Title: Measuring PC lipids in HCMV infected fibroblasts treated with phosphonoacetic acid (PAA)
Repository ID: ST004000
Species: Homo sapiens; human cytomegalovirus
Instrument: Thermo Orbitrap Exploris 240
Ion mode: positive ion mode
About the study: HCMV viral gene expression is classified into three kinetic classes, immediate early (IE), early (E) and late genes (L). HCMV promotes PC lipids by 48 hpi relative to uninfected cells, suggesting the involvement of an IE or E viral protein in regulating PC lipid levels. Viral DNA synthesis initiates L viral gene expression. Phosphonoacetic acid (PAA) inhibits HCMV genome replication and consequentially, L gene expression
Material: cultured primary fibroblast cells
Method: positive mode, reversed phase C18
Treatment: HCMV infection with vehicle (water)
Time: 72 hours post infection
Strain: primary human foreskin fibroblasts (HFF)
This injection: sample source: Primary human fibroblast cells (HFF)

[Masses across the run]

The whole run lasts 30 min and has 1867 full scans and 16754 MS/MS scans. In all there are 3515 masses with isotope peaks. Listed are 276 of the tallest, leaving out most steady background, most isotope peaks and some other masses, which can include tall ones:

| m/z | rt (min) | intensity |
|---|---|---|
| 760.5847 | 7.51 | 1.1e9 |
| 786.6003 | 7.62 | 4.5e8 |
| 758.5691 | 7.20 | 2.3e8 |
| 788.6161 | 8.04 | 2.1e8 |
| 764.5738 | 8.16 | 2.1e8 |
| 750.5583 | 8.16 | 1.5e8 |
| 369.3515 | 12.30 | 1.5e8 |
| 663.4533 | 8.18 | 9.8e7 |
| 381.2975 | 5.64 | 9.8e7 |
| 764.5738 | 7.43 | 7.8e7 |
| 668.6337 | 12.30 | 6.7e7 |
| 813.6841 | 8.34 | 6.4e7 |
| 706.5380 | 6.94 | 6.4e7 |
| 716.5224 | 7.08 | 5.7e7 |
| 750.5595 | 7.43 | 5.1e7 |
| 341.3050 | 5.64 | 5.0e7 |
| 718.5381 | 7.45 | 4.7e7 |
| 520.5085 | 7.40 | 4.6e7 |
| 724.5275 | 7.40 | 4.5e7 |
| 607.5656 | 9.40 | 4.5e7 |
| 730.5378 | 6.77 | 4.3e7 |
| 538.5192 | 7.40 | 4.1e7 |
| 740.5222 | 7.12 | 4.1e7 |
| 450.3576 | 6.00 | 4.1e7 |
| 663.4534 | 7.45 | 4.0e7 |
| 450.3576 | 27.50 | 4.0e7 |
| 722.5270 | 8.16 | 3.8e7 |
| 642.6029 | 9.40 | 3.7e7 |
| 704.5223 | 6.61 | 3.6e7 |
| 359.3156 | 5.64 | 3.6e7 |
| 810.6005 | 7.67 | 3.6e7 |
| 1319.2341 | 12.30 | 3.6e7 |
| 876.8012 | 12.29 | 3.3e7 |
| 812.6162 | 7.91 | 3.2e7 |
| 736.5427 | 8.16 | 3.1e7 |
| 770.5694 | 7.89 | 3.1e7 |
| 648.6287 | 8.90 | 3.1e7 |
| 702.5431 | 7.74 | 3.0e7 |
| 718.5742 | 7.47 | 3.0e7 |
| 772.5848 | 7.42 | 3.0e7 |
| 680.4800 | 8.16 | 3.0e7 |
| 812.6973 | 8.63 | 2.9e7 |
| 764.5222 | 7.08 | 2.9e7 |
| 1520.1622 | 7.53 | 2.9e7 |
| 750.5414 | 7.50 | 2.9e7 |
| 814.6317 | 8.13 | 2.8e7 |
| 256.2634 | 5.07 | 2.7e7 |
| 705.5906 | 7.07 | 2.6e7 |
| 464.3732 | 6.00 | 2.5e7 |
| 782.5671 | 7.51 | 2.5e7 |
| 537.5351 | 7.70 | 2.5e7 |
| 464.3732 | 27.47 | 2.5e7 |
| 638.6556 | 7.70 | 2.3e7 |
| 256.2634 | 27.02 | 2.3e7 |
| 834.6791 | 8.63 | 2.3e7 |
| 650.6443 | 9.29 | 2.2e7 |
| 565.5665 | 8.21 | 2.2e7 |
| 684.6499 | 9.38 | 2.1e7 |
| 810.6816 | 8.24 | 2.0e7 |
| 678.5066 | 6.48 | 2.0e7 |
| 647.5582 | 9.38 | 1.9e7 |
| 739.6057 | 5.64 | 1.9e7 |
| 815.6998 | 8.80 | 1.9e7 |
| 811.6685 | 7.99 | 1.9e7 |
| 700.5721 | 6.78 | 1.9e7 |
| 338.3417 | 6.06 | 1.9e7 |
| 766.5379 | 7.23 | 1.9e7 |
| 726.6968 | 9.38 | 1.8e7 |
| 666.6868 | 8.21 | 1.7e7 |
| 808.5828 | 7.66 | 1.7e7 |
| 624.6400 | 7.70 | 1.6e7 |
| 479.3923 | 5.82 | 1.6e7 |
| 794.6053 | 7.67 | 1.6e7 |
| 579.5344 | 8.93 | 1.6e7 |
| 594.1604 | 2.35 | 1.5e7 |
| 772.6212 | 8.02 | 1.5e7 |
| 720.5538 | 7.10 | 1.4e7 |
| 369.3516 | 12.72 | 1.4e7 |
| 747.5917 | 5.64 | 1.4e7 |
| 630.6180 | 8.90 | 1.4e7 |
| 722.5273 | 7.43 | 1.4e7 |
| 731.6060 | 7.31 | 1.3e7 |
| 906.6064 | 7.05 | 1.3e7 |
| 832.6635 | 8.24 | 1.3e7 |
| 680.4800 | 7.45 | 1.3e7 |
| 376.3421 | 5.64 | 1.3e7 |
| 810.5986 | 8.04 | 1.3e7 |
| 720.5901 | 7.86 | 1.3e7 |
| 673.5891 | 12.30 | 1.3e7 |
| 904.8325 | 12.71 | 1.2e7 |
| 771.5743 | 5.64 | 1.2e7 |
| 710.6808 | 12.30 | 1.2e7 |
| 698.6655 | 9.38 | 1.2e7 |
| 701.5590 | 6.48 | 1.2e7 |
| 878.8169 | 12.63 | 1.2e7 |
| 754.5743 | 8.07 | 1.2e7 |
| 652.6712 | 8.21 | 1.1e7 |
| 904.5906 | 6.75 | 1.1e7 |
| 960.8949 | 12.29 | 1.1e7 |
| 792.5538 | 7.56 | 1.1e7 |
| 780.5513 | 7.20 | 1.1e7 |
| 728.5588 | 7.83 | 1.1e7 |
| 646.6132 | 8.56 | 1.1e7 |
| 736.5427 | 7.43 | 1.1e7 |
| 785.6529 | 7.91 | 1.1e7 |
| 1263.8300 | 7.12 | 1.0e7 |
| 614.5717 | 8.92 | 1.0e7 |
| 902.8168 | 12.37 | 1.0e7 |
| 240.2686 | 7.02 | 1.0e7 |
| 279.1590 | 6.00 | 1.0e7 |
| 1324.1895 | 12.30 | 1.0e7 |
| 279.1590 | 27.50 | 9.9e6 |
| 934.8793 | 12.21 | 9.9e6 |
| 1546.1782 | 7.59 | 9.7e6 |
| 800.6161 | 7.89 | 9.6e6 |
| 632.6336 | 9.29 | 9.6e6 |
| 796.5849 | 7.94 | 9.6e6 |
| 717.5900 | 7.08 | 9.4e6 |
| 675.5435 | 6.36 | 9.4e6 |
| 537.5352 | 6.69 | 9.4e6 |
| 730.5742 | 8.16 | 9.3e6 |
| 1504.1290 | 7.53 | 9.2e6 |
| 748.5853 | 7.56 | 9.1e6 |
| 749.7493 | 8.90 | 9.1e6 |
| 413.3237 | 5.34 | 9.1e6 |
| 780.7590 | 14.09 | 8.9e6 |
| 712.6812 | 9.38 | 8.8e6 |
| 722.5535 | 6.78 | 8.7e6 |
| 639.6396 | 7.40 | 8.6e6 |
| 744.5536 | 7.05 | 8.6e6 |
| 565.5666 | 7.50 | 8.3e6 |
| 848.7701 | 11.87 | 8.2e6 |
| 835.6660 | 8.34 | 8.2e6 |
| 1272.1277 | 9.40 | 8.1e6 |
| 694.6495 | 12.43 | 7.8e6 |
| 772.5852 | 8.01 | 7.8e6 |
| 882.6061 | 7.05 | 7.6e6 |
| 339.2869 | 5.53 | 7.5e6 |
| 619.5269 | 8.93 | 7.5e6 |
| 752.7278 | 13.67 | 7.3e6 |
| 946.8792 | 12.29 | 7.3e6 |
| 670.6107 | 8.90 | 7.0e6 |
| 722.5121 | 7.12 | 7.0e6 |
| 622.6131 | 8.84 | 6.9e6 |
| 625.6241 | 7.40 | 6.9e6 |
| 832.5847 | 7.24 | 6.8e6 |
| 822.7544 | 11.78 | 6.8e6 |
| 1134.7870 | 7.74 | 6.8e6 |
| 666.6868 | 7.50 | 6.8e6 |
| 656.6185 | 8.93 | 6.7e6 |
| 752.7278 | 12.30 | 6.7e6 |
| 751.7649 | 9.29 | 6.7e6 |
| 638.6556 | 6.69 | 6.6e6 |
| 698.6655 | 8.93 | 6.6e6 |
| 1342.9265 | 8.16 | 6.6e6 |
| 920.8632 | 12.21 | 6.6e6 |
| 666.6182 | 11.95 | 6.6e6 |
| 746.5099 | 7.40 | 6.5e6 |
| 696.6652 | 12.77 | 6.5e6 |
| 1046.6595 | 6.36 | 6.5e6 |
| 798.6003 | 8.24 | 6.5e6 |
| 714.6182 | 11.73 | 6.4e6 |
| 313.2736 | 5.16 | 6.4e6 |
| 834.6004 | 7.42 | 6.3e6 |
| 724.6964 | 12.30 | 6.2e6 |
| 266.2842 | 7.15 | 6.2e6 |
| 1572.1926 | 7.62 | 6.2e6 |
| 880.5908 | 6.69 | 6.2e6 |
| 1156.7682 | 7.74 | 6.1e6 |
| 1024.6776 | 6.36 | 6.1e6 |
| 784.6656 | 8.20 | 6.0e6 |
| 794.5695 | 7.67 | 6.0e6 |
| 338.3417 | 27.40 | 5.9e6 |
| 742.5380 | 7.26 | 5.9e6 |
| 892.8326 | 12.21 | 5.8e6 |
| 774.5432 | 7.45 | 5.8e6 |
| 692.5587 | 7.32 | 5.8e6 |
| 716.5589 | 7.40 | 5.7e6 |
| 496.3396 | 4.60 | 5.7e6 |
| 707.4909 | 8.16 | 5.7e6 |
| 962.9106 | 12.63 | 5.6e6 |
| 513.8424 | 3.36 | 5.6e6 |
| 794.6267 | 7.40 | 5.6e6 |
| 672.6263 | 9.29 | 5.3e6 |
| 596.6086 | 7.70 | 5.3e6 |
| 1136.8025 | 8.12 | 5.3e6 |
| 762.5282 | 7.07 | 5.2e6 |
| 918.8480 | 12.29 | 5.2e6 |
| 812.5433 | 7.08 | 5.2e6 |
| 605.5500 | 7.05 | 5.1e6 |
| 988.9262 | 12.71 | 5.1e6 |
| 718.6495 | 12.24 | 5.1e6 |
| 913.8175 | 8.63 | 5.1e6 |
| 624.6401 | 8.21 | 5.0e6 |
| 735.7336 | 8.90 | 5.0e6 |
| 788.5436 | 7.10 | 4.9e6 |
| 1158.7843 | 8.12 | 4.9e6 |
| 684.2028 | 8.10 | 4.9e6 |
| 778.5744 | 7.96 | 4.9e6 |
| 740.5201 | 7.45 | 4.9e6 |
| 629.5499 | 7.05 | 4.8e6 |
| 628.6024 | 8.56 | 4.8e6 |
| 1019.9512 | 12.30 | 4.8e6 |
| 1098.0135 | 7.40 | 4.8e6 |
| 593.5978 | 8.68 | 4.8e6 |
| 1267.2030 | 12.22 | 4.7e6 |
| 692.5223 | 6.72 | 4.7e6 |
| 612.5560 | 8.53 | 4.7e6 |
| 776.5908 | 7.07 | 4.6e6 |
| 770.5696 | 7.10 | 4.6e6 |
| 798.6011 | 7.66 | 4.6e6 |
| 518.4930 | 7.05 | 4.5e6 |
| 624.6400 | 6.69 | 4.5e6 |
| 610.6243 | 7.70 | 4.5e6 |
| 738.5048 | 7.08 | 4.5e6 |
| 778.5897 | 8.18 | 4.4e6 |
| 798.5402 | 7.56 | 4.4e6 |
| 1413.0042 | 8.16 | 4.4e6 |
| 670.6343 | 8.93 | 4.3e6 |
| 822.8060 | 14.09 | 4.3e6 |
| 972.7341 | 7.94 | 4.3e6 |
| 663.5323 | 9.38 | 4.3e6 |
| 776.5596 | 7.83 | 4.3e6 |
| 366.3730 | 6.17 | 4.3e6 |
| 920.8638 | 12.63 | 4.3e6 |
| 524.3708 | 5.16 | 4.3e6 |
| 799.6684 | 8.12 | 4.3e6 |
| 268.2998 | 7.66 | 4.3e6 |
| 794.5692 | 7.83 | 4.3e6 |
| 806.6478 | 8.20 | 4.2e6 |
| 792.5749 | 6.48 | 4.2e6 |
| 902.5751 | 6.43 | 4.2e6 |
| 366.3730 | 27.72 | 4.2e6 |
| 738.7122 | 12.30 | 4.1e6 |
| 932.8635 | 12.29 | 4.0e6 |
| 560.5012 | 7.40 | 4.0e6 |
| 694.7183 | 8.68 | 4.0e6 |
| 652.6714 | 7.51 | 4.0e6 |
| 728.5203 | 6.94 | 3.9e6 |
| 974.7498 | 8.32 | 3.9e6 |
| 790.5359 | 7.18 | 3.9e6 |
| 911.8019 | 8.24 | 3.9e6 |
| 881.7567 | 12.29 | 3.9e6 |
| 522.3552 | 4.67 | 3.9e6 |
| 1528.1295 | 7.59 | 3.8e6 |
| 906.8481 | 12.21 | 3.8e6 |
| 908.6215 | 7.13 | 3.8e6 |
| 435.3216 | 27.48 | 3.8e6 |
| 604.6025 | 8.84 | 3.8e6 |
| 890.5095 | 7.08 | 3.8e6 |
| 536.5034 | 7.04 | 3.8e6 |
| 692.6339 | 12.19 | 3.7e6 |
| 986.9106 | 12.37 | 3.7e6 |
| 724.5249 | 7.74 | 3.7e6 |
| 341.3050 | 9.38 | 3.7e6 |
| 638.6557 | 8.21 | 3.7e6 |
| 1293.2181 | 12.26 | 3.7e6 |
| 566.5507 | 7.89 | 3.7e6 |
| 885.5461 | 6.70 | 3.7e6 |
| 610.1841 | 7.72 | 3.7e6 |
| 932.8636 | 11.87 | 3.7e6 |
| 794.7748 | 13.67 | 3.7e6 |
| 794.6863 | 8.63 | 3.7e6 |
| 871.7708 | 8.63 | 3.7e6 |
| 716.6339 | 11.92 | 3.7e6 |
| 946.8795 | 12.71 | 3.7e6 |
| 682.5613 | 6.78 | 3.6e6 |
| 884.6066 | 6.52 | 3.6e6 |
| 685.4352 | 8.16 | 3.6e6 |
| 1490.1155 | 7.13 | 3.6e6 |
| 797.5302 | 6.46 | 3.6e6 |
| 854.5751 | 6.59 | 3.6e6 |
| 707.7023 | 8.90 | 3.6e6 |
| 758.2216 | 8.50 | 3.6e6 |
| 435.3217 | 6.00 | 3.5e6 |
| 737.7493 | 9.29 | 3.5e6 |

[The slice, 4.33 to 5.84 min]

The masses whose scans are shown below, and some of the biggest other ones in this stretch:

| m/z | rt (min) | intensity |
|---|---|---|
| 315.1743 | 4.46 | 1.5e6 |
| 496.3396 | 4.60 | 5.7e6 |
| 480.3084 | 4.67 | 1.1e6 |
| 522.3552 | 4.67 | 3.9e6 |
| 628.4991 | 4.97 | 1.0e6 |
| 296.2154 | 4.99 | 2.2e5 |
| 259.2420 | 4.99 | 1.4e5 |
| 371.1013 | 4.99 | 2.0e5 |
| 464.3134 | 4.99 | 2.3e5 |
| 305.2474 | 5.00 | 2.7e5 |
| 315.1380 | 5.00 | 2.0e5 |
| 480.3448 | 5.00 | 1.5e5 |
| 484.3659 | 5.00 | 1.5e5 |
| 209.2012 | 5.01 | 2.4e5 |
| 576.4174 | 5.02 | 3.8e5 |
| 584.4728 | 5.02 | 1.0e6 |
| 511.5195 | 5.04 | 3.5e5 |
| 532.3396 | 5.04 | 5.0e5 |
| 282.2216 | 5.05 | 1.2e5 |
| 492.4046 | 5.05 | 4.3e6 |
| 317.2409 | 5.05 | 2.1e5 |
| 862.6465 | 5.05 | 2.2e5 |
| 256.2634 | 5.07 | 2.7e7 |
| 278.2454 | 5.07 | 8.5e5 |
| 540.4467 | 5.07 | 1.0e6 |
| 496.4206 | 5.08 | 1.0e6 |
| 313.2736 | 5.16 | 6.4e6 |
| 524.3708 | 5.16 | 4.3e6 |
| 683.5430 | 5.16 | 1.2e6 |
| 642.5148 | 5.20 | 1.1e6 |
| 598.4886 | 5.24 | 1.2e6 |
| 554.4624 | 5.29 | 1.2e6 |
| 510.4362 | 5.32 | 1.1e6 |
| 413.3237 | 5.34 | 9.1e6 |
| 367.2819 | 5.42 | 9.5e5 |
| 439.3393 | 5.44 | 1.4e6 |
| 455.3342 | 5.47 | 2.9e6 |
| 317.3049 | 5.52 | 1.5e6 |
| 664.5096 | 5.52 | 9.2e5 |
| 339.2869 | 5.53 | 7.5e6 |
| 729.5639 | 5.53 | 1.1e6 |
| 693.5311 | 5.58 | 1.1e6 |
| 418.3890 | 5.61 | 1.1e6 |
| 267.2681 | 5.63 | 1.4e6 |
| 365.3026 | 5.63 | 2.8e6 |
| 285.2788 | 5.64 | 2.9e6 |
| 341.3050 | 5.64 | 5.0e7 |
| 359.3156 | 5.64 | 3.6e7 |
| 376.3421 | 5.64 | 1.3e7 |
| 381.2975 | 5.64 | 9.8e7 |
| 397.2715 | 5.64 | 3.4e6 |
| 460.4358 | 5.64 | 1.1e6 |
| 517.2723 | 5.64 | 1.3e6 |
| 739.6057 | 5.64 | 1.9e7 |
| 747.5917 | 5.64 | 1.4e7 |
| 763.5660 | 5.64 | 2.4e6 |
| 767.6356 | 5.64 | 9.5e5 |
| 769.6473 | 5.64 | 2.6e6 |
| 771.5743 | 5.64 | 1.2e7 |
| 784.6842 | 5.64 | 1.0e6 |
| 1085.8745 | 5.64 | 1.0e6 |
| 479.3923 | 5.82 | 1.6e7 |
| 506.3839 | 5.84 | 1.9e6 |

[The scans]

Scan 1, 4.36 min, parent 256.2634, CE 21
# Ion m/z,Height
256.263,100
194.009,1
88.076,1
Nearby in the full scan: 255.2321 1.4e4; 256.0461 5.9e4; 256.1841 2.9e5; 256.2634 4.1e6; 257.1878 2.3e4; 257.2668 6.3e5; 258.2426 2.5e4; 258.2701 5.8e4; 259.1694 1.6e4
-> Ion formula C16H34NO+; adduct and structure open. This scan alone may not settle the call.

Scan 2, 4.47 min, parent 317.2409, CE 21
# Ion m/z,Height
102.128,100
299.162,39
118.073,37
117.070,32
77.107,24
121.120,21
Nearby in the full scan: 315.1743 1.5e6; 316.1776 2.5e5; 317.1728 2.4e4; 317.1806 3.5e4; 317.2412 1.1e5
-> No annotation.

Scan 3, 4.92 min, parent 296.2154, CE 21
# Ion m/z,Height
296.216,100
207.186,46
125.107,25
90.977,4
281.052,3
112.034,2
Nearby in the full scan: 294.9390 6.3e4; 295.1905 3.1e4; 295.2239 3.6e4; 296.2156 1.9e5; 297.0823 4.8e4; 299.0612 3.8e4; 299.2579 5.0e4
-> Formula candidates: C16H30N3S+ 0.69. Assuming C16H30N3S+: fragment formulas: 207.186 C13H23N2+, 125.107 C7H13N2+.

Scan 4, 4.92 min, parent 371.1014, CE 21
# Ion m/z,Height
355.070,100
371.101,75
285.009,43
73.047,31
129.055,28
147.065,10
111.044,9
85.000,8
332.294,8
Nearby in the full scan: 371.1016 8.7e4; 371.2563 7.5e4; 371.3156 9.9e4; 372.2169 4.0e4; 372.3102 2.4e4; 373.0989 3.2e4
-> Likely siloxane background ion. The spectrum may be mixed.

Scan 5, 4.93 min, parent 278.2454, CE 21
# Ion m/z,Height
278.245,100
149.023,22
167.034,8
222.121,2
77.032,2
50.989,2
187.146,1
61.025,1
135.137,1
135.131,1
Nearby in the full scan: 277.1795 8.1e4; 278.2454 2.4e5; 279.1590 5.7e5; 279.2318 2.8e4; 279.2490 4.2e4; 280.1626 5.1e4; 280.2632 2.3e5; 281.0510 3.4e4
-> This mass peaks at the same time as that of scan 1, and the two masses fit one molecule, C16H33NO, as [M+H]+ there and [M+Na]+ here. So this ion is probably C16H33NNaO+.

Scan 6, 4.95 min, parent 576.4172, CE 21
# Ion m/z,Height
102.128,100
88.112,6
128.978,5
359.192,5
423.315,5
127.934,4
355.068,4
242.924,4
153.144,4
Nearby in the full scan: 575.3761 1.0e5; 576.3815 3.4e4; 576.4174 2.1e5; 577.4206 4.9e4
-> No confident match or formula.

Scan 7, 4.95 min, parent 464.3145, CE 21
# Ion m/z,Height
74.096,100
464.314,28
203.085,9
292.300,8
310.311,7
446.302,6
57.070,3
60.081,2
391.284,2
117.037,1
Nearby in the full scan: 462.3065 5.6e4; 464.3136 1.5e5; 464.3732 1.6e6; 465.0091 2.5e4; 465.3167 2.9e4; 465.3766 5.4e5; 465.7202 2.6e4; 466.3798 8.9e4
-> Formula candidates: C23H47NO6P+ 0.80. If right, neutral C23H46NO6P, [M+H]+. Assuming C23H47NO6P+: assigned ions: 446.302 C23H45NO5P+, 292.300 C20H38N+, 74.096 C4H12N+. The spectrum may be mixed.

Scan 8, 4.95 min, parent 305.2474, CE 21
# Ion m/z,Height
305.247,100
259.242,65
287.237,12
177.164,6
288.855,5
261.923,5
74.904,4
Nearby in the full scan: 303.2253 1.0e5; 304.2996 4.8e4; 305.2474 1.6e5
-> C20H33O2+; most likely C20H32O2 as [M+H]+. No structure assigned.
Peak assignments: 177.164: C13H21+; 259.242: C19H31+; 287.237: C20H31O+; 305.247: precursor
Chance of each structure for C20H32O2 [M+H]+: 8-Abietenic acid, CC(C)C1CCC2=C(CCC3C(C)(C(=O)O)CCCC23C)C1 (20%); 8(14)-Abietenic acid, CC(C)C1C=C2CCC3C(C)(C(=O)O)CCCC3(C)C2CC1 (5%); CCC1(C)C=C2CCC3C(C)(C(=O)O)CCCC3(C)C2CC1 (4%); other (71%)

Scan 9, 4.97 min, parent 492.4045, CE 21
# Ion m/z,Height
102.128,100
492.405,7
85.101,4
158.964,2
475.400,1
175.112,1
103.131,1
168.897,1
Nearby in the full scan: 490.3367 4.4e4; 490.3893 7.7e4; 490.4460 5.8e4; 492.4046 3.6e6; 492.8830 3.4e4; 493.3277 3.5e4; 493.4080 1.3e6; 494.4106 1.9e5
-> Tentatively CCCCCCNC(=O)CCC(C)C1CCC2C3C(O)CC4CC(O)CCC4(C)C3CC(O)C12C or a related isomer (C30H53NO4, [M+H]+).
Peak assignments: 85.101: C6H13+; 102.128: C6H16N+; 492.405: precursor
Chance of each structure for C30H53NO4 [M+H]+: CCCCCCNC(=O)CCC(C)C1CCC2C3C(O)CC4CC(O)CCC4(C)C3CC(O)C12C (24%); CCCCCCNC(=O)CCC(C)C1CCC2C3C(O)C(O)C4CC(O)CCC4(C)C3CCC12C (in silico) (4%); other (72%)

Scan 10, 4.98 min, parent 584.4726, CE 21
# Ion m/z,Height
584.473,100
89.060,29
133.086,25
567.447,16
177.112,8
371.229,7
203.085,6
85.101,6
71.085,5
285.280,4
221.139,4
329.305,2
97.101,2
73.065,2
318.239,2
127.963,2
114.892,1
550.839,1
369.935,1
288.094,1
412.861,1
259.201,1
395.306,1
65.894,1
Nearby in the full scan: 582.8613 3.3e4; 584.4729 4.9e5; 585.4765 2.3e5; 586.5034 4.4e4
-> Tentatively CCCCCCCCCCCCCCOCCOCCOCCOCCOCCOCCOCCOCCO or a related isomer (C30H62O9, [M+NH4]+). Class: Organooxygen compounds.
Peak assignments: 71.085: C5H11+; 73.065: C4H9O+; 85.101: C6H13+; 89.060: C4H9O2+; 97.101: C7H13+; 133.086: C6H13O3+; 177.112: C8H17O4+; 221.139: C10H21O5+; 285.280: C18H37O2+; 567.447: C30H63O9+; 584.473: precursor

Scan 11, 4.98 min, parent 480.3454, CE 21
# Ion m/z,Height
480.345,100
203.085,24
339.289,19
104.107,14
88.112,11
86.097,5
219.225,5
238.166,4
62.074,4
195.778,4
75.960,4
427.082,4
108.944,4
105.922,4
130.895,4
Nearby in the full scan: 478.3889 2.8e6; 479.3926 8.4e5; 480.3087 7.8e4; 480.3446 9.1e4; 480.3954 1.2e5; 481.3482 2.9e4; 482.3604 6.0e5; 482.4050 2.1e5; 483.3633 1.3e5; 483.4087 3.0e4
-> Ion formula probably C24H51NO6P+. This scan alone may not settle the call. The spectrum may be mixed.

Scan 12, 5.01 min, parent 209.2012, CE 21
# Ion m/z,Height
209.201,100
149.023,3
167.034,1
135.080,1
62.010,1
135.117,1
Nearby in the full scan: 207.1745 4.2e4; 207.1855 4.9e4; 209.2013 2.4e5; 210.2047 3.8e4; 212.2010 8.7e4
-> No confident match or formula.

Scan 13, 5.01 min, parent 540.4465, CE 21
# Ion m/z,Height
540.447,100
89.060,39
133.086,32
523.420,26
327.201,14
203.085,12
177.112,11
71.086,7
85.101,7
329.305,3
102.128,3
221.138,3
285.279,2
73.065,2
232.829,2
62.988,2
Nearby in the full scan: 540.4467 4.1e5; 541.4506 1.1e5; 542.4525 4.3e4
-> Tentatively CCCCCCCCCCCCCCOCCOCCOCCOCCOCCOCCOCCO or a related isomer (C28H58O8, [M+NH4]+). Class: Organooxygen compounds.
Peak assignments: 71.086: C5H11+; 73.065: C4H9O+; 85.101: C6H13+; 285.279: C18H37O2+; 327.201: C14H31O8+; 523.420: C28H59O8+; 540.447: precursor
Chance of each structure for C28H58O8 [M+NH4]+: CCCCCCCCCCCCCCOCCOCCOCCOCCOCCOCCOCCO (35%); other (65%)

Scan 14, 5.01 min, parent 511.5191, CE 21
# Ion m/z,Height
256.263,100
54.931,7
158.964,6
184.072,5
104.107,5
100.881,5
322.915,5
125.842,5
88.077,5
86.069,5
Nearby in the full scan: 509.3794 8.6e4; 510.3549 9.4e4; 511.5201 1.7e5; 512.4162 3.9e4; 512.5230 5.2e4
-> This mass peaks at the same time as that of scan 1, and the two masses fit one molecule, C16H33NO, as [M+H]+ there and [2M+H]+ here. So this ion is probably C32H67N2O2+.
Peak assignments: 104.107: C5H14NO+; 256.263: C16H34NO+

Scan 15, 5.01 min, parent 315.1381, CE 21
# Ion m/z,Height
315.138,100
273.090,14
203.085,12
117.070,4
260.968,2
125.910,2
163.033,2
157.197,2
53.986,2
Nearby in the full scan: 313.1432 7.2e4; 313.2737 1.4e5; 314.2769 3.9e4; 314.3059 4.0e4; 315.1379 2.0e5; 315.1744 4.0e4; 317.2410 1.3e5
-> Ion formula C22H19O2+; adduct and structure open.
Peak assignments: 117.070: C9H9+; 203.085: C16H11+; 273.090: C19H13O2+; 315.138: precursor

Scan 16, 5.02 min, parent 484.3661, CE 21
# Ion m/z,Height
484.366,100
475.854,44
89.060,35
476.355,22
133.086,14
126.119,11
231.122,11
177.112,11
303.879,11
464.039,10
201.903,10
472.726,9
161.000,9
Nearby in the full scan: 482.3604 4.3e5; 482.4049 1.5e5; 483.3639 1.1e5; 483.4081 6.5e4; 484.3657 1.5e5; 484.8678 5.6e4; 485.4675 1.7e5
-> Unassigned.

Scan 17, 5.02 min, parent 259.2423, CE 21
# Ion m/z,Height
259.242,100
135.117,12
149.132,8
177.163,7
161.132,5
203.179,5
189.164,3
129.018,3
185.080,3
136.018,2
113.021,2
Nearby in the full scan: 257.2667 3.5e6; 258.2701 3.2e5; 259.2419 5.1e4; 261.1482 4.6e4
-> Elutes with scan 8, which has this ion among its fragments, so it may be a piece broken off in the ion source. Going by this scan only: Ion formula C19H31+; adduct and structure open.
Peak assignments: 135.117: C10H15+; 149.132: C11H17+; 161.132: C12H17+; 177.163: C13H21+; 189.164: C14H21+; 203.179: C15H23+; 259.242: precursor

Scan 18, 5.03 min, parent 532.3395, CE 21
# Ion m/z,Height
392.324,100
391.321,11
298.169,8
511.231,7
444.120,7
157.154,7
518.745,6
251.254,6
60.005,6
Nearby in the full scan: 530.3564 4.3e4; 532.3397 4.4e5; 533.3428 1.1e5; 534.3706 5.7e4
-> Ion formula probably C27H51NO7P+.

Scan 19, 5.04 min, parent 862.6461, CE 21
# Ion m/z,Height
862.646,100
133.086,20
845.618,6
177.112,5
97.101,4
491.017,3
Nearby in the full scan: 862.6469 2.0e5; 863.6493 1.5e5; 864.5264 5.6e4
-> Likely CCCCCCCCCCCCCCCOCCOCCOCCOCCOCCOCCOCCOCCOCCOCCOCCOCCOCCOCCO or a close isomer (C43H88O15, [M+NH4]+). Class: Organooxygen compounds.
Peak assignments: 97.101: C7H13+; 133.086: C6H13O3+; 177.112: C8H17O4+; 845.618: C43H89O15+; 862.646: precursor

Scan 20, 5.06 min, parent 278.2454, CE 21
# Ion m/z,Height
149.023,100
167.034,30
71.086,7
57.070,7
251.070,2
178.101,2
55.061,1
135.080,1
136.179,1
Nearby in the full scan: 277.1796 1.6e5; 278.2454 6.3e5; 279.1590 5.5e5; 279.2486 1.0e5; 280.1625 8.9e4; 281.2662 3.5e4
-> This mass peaks at the same time as that of scan 1, and the two masses fit one molecule, C16H33NO, as [M+H]+ there and [M+Na]+ here. Without that clue: Formula candidates: C16H33NNaO+ 0.18.

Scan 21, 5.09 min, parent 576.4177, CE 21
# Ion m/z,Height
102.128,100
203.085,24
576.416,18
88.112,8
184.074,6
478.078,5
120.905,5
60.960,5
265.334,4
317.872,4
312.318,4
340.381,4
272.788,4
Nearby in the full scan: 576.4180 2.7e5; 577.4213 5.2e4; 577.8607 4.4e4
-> No confident match or formula.

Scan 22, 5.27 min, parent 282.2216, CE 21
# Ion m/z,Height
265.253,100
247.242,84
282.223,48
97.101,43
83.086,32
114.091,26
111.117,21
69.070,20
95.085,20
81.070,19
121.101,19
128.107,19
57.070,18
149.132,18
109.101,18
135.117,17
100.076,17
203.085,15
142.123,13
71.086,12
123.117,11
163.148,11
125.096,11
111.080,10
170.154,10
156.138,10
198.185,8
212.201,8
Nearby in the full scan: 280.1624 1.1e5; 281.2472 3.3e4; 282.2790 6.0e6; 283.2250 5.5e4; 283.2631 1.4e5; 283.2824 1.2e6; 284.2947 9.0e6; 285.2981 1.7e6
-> Ion formula probably C20H28N+. This spectrum alone may not be enough to confirm it. The spectrum may be mixed.

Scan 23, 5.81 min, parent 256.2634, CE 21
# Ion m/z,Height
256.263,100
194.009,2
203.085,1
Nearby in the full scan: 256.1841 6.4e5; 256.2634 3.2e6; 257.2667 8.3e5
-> Ion formula C16H34NO+; adduct and structure open. Possibly formed in the source.

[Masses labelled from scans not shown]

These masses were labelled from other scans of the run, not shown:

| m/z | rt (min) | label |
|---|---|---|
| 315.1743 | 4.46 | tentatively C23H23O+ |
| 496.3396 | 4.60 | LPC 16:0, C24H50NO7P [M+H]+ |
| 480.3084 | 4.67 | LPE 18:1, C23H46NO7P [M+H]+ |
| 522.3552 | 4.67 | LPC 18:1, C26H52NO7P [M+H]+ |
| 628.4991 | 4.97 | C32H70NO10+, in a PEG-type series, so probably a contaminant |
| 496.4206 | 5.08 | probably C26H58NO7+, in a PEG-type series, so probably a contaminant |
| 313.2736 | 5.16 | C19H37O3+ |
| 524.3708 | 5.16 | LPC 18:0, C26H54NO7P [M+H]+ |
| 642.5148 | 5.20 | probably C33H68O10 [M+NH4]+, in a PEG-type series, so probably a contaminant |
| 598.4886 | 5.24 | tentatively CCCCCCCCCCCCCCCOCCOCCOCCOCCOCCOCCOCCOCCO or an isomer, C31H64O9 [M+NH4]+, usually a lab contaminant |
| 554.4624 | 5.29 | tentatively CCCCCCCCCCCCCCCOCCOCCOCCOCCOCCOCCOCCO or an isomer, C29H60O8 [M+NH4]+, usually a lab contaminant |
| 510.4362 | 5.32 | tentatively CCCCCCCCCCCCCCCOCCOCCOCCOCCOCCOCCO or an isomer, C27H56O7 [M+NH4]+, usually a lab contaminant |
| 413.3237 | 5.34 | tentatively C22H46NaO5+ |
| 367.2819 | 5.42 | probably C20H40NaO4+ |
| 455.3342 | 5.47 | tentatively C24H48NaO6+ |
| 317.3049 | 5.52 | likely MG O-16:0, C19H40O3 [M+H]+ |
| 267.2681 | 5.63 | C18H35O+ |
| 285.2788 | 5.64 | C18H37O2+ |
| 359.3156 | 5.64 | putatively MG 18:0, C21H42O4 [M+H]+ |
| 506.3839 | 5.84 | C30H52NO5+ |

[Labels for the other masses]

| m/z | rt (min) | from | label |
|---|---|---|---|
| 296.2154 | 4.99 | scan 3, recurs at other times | not assigned (perhaps background, or a peak's tail) |
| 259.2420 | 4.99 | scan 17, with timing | C19H31+, probably an in-source fragment of the molecule that gives 305.2474 (C20H32O2) |
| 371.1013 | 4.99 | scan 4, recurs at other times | probably a siloxane background ion (perhaps background, or a peak's tail) |
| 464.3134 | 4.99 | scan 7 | not assigned |
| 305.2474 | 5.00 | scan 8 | probably C20H32O2 [M+H]+ |
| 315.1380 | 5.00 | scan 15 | C22H19O2+ |
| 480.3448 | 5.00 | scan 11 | tentatively C24H51NO6P+ (the spectrum may be mixed) |
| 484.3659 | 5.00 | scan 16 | not assigned |
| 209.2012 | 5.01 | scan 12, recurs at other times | not assigned (perhaps background, or a peak's tail) |
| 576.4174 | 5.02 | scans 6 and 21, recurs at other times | not assigned (perhaps background, or a peak's tail) |
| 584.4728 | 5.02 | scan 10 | tentatively CCCCCCCCCCCCCCOCCOCCOCCOCCOCCOCCOCCOCCO or an isomer, C30H62O9 [M+NH4]+, usually a lab contaminant |
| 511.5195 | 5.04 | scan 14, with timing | probably [2M+H]+ of the molecule that gives 256.2634 (C16H33NO) |
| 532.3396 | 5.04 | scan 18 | tentatively C27H51NO7P+ |
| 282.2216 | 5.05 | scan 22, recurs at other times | tentatively C20H28N+ (the spectrum may be mixed) (perhaps background, or a peak's tail) |
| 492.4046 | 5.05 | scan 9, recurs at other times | tentatively CCCCCCNC(=O)CCC(C)C1CCC2C3C(O)CC4CC(O)CCC4(C)C3CC(O)C12C or an isomer, C30H53NO4 [M+H]+ (perhaps background, or a peak's tail) |
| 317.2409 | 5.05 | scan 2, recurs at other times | not assigned (perhaps background, or a peak's tail) |
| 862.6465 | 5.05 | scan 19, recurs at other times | likely CCCCCCCCCCCCCCCOCCOCCOCCOCCOCCOCCOCCOCCOCCOCCOCCOCCOCCOCCO or an isomer, C43H88O15 [M+NH4]+, usually a lab contaminant (perhaps background, or a peak's tail) |
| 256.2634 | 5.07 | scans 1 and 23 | probably C16H34NO+, which with 278.2454 and 511.5195 fits [M+H]+ of C16H33NO |
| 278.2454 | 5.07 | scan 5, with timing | probably [M+Na]+ of the molecule that gives 256.2634 (C16H33NO) |
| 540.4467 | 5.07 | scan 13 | tentatively CCCCCCCCCCCCCCOCCOCCOCCOCCOCCOCCOCCO or an isomer, C28H58O8 [M+NH4]+, usually a lab contaminant |
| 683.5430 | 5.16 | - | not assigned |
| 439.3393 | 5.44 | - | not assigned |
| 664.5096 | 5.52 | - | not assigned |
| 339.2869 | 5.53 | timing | probably [M+Na]+ of the molecule that gives 317.3049 (likely MG O-16:0) |
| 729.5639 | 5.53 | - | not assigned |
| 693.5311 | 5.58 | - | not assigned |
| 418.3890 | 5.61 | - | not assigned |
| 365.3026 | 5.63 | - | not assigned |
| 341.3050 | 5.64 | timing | probably [M+H-H2O]+ of the molecule that gives 359.3156 (putatively MG 18:0) |
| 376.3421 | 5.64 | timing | probably [M+NH4]+ of the molecule that gives 359.3156 (putatively MG 18:0) |
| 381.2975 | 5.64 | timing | probably [M+Na]+ of the molecule that gives 359.3156 (putatively MG 18:0) |
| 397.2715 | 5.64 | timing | probably [M+K]+ of the molecule that gives 359.3156 (putatively MG 18:0) |
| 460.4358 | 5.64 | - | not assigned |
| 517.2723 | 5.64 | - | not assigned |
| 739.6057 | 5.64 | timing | probably [2M+Na]+ of the molecule that gives 359.3156 (putatively MG 18:0) |
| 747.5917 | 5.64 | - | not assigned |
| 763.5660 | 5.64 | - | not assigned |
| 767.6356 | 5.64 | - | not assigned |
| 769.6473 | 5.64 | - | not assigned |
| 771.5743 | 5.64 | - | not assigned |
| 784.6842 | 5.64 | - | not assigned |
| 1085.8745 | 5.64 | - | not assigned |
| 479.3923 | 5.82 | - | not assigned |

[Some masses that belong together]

- At 5.00 min, 2 masses probably come from one molecule, C20H32O2: 305.2474 [M+H]+ and 259.2420 fragment.
- At 5.07 min, 3 masses probably come from one molecule, C16H33NO: 256.2634 [M+H]+, 278.2454 [M+Na]+ and 511.5195 [2M+H]+.
- At 5.52 min, 2 masses probably come from one molecule, likely MG O-16:0 (C19H40O3): 317.3049 [M+H]+ and 339.2869 [M+Na]+.
- At 5.64 min, 6 masses probably come from one molecule, putatively MG 18:0 (C21H42O4): 359.3156 [M+H]+, 381.2975 [M+Na]+, 376.3421 [M+NH4]+, 397.2715 [M+K]+, 341.3050 [M+H-H2O]+ and 739.6057 [2M+Na]+.